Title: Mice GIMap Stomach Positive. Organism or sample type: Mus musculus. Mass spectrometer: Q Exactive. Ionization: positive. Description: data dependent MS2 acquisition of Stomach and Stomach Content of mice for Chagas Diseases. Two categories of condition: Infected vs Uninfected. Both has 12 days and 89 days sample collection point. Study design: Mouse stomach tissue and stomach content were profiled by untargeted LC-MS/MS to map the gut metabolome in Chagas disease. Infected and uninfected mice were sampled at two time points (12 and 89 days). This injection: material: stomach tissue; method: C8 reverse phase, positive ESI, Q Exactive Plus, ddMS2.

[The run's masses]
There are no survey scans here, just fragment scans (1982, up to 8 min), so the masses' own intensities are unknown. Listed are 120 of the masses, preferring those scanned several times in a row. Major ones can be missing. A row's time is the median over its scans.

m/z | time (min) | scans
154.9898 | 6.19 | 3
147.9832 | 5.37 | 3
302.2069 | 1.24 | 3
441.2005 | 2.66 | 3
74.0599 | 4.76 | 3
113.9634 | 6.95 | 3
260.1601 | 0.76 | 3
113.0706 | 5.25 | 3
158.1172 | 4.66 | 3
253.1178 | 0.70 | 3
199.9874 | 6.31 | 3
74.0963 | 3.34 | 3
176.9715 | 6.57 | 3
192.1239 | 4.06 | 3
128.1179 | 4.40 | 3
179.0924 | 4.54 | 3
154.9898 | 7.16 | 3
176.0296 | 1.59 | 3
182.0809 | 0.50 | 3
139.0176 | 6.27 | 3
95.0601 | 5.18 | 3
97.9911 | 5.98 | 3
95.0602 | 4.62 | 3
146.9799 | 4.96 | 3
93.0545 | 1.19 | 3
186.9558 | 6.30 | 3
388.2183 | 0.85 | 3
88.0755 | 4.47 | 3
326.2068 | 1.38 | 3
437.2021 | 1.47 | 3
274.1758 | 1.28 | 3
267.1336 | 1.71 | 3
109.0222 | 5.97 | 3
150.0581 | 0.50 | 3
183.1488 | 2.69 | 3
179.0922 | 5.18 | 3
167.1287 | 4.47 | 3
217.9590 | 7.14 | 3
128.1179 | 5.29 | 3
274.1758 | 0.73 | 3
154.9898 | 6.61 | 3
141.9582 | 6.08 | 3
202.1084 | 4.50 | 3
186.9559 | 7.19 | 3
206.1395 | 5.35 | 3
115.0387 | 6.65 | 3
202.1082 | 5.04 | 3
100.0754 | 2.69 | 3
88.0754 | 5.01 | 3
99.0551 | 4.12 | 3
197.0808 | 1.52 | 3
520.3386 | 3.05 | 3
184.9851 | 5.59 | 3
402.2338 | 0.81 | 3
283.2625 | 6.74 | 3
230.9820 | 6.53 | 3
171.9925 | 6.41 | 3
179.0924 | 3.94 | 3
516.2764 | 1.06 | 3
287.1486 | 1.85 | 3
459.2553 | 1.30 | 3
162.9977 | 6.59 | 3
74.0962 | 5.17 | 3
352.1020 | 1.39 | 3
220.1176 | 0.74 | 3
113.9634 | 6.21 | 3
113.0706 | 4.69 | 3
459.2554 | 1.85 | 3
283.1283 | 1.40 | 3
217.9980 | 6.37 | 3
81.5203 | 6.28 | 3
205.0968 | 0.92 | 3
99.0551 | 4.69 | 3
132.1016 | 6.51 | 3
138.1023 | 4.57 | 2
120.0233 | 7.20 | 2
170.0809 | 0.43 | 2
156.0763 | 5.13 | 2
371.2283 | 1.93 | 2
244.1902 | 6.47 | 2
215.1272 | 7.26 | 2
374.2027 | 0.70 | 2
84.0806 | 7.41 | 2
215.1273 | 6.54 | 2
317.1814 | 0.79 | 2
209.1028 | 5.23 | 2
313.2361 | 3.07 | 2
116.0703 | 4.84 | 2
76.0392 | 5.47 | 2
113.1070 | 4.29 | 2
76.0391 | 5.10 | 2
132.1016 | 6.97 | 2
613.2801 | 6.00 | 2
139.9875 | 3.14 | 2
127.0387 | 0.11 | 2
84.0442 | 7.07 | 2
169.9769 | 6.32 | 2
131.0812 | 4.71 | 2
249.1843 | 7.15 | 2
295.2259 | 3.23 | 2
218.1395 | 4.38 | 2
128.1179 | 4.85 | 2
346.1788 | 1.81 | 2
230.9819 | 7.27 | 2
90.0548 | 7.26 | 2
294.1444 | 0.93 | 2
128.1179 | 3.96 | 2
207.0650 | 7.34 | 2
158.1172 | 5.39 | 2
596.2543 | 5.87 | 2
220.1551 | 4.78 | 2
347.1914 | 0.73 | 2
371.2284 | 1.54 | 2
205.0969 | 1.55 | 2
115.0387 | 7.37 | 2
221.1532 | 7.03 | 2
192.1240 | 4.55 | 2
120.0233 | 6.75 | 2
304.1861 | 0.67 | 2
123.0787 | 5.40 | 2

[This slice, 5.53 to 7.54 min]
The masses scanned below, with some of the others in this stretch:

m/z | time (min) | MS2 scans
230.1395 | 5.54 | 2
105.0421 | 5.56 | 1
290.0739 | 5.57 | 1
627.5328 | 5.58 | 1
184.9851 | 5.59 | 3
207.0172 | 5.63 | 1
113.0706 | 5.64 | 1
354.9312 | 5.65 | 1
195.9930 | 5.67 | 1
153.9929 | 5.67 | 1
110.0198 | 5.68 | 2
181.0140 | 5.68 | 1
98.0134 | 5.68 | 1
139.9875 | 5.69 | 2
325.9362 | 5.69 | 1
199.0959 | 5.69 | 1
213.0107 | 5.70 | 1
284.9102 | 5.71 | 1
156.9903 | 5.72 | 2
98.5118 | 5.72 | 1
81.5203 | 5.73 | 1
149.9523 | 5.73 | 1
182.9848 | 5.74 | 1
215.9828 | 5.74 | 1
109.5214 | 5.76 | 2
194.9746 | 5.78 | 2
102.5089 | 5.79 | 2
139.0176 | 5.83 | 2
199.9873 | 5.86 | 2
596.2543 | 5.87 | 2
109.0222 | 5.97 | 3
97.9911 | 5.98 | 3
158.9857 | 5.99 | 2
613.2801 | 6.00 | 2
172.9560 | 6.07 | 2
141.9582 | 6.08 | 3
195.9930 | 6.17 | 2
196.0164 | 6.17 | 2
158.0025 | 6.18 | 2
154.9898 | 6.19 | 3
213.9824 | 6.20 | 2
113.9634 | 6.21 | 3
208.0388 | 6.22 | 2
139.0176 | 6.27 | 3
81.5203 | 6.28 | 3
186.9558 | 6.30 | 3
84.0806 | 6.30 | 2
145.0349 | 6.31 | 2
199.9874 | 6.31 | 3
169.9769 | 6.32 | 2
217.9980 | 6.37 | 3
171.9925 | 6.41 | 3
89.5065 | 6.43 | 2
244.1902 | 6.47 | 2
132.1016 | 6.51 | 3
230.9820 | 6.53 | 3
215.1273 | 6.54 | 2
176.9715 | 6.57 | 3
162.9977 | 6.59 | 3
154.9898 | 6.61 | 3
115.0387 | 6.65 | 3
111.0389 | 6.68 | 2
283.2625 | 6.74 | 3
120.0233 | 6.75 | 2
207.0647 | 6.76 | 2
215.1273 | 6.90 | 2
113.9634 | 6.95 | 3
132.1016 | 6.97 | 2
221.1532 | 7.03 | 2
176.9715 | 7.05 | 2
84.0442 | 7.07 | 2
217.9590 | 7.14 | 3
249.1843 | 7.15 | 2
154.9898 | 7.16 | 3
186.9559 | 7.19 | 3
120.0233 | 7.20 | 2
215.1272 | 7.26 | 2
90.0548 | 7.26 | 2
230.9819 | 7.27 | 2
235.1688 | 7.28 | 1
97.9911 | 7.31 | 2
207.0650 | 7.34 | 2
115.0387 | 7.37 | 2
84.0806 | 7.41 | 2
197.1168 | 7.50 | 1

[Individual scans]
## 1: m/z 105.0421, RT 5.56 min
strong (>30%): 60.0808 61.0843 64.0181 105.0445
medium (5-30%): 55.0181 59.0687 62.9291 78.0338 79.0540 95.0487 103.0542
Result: The ion is C4H6N2Na+. This ion alone may not settle the call.

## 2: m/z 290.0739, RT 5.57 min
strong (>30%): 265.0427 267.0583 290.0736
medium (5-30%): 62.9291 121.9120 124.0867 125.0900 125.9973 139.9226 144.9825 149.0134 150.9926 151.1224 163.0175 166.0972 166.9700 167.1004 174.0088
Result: By mass alone: 166.0972 C8H12N3O+, 124.0867 C6H10N3+. No confident formula. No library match.

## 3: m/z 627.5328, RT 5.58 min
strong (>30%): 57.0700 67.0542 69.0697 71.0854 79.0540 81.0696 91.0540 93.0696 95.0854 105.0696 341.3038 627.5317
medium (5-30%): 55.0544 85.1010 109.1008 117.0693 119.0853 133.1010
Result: Tentative composition C41H71O4+. Estimated probability 0.51.
Peak formulas, by exact mass:
- m/z 55.0544 C4H7+
- m/z 57.0700 C4H9+
- m/z 67.0542 C5H7+
- m/z 69.0697 C5H9+
- m/z 71.0854 C5H11+
- m/z 79.0540 C6H7+
- m/z 81.0696 C6H9+
- m/z 85.1010 C6H13+
- m/z 91.0540 C7H7+
- m/z 93.0696 C7H9+
- m/z 95.0854 C7H11+
- m/z 105.0696 C8H9+
- m/z 109.1008 C8H13+
- m/z 117.0693 C9H9+
- m/z 119.0853 C9H11+
- m/z 133.1010 C10H13+
- m/z 341.3038 C21H41O3+
- m/z 627.5317 C41H71O4+ (precursor)

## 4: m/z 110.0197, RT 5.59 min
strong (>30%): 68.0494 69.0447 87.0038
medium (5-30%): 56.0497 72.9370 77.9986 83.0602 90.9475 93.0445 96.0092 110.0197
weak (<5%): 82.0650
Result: No confident formula. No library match.

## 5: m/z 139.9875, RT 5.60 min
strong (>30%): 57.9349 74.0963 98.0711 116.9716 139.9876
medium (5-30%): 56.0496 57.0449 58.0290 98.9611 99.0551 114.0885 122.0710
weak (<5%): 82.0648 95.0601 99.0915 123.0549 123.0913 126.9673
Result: Probably not a sample metabolite as such: nickel adduct ion, NiC4H6N2+. Estimated probability 0.60.

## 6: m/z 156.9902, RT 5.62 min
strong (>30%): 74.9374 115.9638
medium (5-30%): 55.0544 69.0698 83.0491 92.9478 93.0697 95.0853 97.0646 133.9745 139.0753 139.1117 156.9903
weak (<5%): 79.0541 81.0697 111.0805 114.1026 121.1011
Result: Likely inorganic or metal-containing ion. Estimated probability 0.80.

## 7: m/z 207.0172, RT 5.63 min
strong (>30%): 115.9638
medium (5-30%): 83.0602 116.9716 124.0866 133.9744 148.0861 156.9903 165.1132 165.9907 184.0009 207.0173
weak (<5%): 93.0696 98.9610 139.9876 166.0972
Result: Likely inorganic or metal-containing ion. A better scan would help confirm this. Estimated probability 0.78.

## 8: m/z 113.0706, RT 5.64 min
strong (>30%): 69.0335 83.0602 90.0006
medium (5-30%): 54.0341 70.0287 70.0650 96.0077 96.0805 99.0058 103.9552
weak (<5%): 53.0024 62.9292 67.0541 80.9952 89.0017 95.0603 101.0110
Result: Tentative composition C5H9N2O+. Estimated probability 0.66.
Peak formulas, by exact mass:
- m/z 53.0024 C3HO+ (C2H8N2 lost)
- m/z 54.0341 C3H4N+ (C2H5NO lost)
- m/z 69.0335 C4H5O+ (CH4N2 lost)
- m/z 70.0287 C3H4NO+ (C2H5N lost)
- m/z 70.0650 C4H8N+ (HNCO lost)
- m/z 83.0602 C4H7N2+ (CH2O lost)

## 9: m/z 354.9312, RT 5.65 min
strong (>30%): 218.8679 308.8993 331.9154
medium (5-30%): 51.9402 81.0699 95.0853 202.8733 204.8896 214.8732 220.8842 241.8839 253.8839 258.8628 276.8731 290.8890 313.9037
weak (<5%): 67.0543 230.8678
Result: Likely inorganic or metal-containing ion. Estimated probability 0.80.

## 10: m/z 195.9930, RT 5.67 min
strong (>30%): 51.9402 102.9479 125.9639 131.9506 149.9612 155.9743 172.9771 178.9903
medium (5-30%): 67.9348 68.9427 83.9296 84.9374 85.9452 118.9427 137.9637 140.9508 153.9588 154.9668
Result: Likely inorganic or metal-containing ion. Estimated probability 0.80.

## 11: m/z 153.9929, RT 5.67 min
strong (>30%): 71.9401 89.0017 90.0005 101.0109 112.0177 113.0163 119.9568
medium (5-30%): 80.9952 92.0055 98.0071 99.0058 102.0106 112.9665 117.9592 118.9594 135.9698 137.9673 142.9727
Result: Probably not a sample metabolite as such: iron adduct ion, FeC3H6N4+. A better scan would help confirm this. Estimated probability 0.90.

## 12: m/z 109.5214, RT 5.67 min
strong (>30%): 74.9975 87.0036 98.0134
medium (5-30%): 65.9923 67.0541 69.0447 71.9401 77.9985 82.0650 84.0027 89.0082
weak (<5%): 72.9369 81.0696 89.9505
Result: No confident formula. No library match.

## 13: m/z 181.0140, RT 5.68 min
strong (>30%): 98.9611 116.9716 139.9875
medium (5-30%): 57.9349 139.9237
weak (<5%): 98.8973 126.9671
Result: Likely inorganic or metal-containing ion. Estimated probability 0.80.

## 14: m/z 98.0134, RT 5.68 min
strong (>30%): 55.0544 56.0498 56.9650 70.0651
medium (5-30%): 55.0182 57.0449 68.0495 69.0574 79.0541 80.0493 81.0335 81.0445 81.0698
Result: No confident formula. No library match.

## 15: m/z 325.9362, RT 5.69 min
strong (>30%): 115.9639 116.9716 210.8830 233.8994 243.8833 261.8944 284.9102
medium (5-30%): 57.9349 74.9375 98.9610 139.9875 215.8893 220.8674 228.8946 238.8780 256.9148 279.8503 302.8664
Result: Likely inorganic or metal-containing ion. Estimated probability 0.80.

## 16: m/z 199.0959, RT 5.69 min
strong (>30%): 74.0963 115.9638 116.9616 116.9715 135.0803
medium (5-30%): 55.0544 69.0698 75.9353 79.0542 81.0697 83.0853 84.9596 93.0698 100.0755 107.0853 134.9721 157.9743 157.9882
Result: Likely formula C10H14O4 ([M+H]+, ion C10H15O4+). Some main peaks are unassigned, so the spectrum may be mixed.

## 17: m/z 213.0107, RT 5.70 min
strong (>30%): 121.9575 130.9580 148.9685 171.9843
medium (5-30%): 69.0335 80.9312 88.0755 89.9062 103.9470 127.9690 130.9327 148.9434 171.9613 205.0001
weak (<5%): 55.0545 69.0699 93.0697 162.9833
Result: Likely inorganic or metal-containing ion. A better scan would help confirm this. Estimated probability 0.78.

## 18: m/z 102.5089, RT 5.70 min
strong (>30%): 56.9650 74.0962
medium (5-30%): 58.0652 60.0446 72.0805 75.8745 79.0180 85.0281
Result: No confident formula. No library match.

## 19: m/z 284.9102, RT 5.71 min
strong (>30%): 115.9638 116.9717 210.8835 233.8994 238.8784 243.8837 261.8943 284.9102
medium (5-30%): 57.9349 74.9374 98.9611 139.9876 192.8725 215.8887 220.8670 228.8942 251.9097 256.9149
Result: Likely inorganic or metal-containing ion. Estimated probability 0.80.

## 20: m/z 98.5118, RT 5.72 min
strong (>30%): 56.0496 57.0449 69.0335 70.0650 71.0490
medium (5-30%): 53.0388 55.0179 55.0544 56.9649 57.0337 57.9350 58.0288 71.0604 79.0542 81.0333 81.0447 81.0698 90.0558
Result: No confident formula. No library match.

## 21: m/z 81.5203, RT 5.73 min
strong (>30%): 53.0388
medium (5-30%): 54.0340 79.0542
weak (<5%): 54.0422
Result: No confident formula. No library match.

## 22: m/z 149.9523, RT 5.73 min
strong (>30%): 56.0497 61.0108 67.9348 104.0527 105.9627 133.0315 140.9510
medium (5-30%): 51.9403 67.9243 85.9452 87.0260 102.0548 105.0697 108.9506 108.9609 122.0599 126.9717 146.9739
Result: Likely inorganic or metal-containing ion. A better scan would help confirm this. Estimated probability 0.78.

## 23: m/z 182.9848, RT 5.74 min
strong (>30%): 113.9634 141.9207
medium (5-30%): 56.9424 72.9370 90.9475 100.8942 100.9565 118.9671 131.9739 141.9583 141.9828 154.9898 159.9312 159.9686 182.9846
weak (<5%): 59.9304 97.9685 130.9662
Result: Likely inorganic or metal-containing ion. Estimated probability 0.80.

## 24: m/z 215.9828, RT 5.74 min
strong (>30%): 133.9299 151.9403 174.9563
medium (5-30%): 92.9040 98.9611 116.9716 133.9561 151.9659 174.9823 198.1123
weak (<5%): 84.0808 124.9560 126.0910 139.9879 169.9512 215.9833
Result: Likely inorganic or metal-containing ion. Estimated probability 0.80.

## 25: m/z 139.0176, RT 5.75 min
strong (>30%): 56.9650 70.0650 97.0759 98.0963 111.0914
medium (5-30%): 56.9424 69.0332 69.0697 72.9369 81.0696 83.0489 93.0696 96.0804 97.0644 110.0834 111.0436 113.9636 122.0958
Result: Likely inorganic or metal-containing ion. A better scan would help confirm this. Estimated probability 0.78.

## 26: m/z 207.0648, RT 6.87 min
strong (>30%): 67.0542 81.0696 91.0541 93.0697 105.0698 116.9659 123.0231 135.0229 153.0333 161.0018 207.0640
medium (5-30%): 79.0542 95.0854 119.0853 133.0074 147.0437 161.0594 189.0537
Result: The ion is C11H11O4+. Estimated probability 0.95.
Peak formulas, by exact mass:
- m/z 67.0542 C5H7+
- m/z 79.0542 C6H7+
- m/z 91.0541 C7H7+
- m/z 93.0697 C7H9+
- m/z 105.0698 C8H9+
- m/z 119.0853 C9H11+ (C2O4 lost)
- m/z 147.0437 C9H7O2+ (C2H4O2 lost)
- m/z 161.0594 C10H9O2+ (CH2O2 lost)
- m/z 189.0537 C11H9O3+ (H2O lost)
- m/z 207.0640 C11H11O4+ (precursor)

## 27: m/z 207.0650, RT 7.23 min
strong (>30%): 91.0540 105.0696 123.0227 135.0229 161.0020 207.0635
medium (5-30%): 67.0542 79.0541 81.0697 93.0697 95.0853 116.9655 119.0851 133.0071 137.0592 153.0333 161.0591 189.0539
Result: The ion is C11H11O4+. Estimated probability 0.95.
Peak formulas, by exact mass:
- m/z 67.0542 C5H7+
- m/z 79.0541 C6H7+
- m/z 91.0540 C7H7+
- m/z 93.0697 C7H9+
- m/z 105.0696 C8H9+
- m/z 119.0851 C9H11+ (C2O4 lost)
- m/z 137.0592 C8H9O2+ (C3H2O2 lost)
- m/z 161.0591 C10H9O2+ (CH2O2 lost)
- m/z 189.0539 C11H9O3+ (H2O lost)
- m/z 207.0635 C11H11O4+ (precursor)

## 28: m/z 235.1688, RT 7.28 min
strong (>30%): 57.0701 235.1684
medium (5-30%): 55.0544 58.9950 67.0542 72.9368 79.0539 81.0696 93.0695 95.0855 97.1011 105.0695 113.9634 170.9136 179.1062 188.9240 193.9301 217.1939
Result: The ion is C15H23O2+. Estimated probability 0.99.
Peak formulas, by exact mass:
- m/z 55.0544 C4H7+
- m/z 57.0701 C4H9+
- m/z 67.0542 C5H7+
- m/z 79.0539 C6H7+
- m/z 81.0696 C6H9+
- m/z 93.0695 C7H9+
- m/z 95.0855 C7H11+
- m/z 97.1011 C7H13+
- m/z 105.0695 C8H9+
- m/z 179.1062 C11H15O2+ (C4H8 lost)
- m/z 235.1684 C15H23O2+ (precursor)

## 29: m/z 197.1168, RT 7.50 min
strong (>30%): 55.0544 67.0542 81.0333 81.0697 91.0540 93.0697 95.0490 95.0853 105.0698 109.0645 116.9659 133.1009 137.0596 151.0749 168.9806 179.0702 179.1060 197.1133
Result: Precursor ion composition C11H17O3+; no structure assigned.
Peak formulas, by exact mass:
- m/z 55.0544 C4H7+
- m/z 67.0542 C5H7+
- m/z 81.0333 C5H5O+
- m/z 81.0697 C6H9+
- m/z 91.0540 C7H7+
- m/z 93.0697 C7H9+
- m/z 95.0490 C6H7O+
- m/z 95.0853 C7H11+
- m/z 105.0698 C8H9+ (C3H8O3 lost)
- m/z 109.0645 C7H9O+ (C4H8O2 lost)
- m/z 133.1009 C10H13+ (CH2O2 + H2O lost)
- m/z 137.0596 C8H9O2+ (C3H8O lost)
- m/z 151.0749 C9H11O2+ (C2H6O lost)
- m/z 179.1060 C11H15O2+ (H2O lost)

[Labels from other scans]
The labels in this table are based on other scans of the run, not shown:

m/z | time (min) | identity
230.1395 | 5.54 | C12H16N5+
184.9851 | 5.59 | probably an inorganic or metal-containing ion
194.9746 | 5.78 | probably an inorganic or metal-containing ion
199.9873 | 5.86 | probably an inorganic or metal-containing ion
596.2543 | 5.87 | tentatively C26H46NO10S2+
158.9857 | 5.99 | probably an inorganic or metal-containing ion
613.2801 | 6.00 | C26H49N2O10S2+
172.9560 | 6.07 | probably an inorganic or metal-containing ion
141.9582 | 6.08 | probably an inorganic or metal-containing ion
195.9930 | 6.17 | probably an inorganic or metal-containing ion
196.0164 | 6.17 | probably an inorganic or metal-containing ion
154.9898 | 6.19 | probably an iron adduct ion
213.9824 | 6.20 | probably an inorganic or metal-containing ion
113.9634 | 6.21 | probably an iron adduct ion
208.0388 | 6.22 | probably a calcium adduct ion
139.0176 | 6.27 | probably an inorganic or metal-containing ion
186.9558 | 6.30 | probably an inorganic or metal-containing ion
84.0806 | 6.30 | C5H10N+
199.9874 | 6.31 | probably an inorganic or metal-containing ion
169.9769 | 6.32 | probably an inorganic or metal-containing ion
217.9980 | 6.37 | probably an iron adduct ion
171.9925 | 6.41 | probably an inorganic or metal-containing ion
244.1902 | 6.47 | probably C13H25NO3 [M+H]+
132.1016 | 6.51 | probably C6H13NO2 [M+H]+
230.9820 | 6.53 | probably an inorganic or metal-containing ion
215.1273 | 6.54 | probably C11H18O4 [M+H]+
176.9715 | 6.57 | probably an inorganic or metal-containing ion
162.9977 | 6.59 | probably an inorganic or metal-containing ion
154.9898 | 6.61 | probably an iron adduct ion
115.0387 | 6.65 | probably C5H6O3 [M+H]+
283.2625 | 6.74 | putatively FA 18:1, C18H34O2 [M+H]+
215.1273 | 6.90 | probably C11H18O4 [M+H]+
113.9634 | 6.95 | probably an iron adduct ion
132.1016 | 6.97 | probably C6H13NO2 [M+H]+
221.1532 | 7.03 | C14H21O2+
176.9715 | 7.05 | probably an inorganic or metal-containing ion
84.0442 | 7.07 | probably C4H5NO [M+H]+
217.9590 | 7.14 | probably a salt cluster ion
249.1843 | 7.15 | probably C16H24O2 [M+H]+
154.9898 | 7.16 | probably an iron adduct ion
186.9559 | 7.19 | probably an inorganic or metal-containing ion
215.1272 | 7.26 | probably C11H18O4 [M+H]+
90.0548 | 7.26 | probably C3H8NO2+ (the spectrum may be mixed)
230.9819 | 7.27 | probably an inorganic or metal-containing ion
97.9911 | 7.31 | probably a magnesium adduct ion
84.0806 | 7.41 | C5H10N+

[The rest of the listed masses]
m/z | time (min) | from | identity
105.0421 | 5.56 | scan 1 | probably C4H6N2Na+
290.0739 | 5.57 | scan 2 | unknown
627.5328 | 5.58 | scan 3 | tentatively C41H71O4+
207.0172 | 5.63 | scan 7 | probably an inorganic or metal-containing ion
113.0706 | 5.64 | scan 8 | tentatively C5H9N2O+
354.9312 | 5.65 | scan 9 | probably an inorganic or metal-containing ion
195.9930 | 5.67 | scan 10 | probably an inorganic or metal-containing ion
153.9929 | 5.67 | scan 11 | probably an iron adduct ion
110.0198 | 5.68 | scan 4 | unknown
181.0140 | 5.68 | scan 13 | probably an inorganic or metal-containing ion
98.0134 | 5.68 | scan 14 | unknown
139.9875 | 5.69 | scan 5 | probably a nickel adduct ion
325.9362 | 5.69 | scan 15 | probably an inorganic or metal-containing ion
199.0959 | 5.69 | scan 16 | probably C10H14O4 [M+H]+ (the spectrum may be mixed)
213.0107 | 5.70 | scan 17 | probably an inorganic or metal-containing ion
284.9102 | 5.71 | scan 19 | probably an inorganic or metal-containing ion
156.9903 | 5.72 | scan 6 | probably an inorganic or metal-containing ion
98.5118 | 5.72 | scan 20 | unknown
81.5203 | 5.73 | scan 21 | unknown
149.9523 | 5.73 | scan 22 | probably an inorganic or metal-containing ion
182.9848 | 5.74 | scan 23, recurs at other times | probably an inorganic or metal-containing ion (perhaps background, or a peak's tail)
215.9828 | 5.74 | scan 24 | probably an inorganic or metal-containing ion
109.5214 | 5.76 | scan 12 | unknown
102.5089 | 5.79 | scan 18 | unknown
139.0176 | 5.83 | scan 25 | probably an inorganic or metal-containing ion
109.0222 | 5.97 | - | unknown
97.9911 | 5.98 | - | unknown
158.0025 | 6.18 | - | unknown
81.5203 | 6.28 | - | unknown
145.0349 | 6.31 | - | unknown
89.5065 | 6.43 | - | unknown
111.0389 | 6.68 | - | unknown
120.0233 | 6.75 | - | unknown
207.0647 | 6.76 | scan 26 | C11H11O4+
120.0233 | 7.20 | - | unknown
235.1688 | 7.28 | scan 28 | C15H23O2+
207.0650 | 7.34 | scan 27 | C11H11O4+
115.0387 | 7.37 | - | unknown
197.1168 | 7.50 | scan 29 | C11H17O3+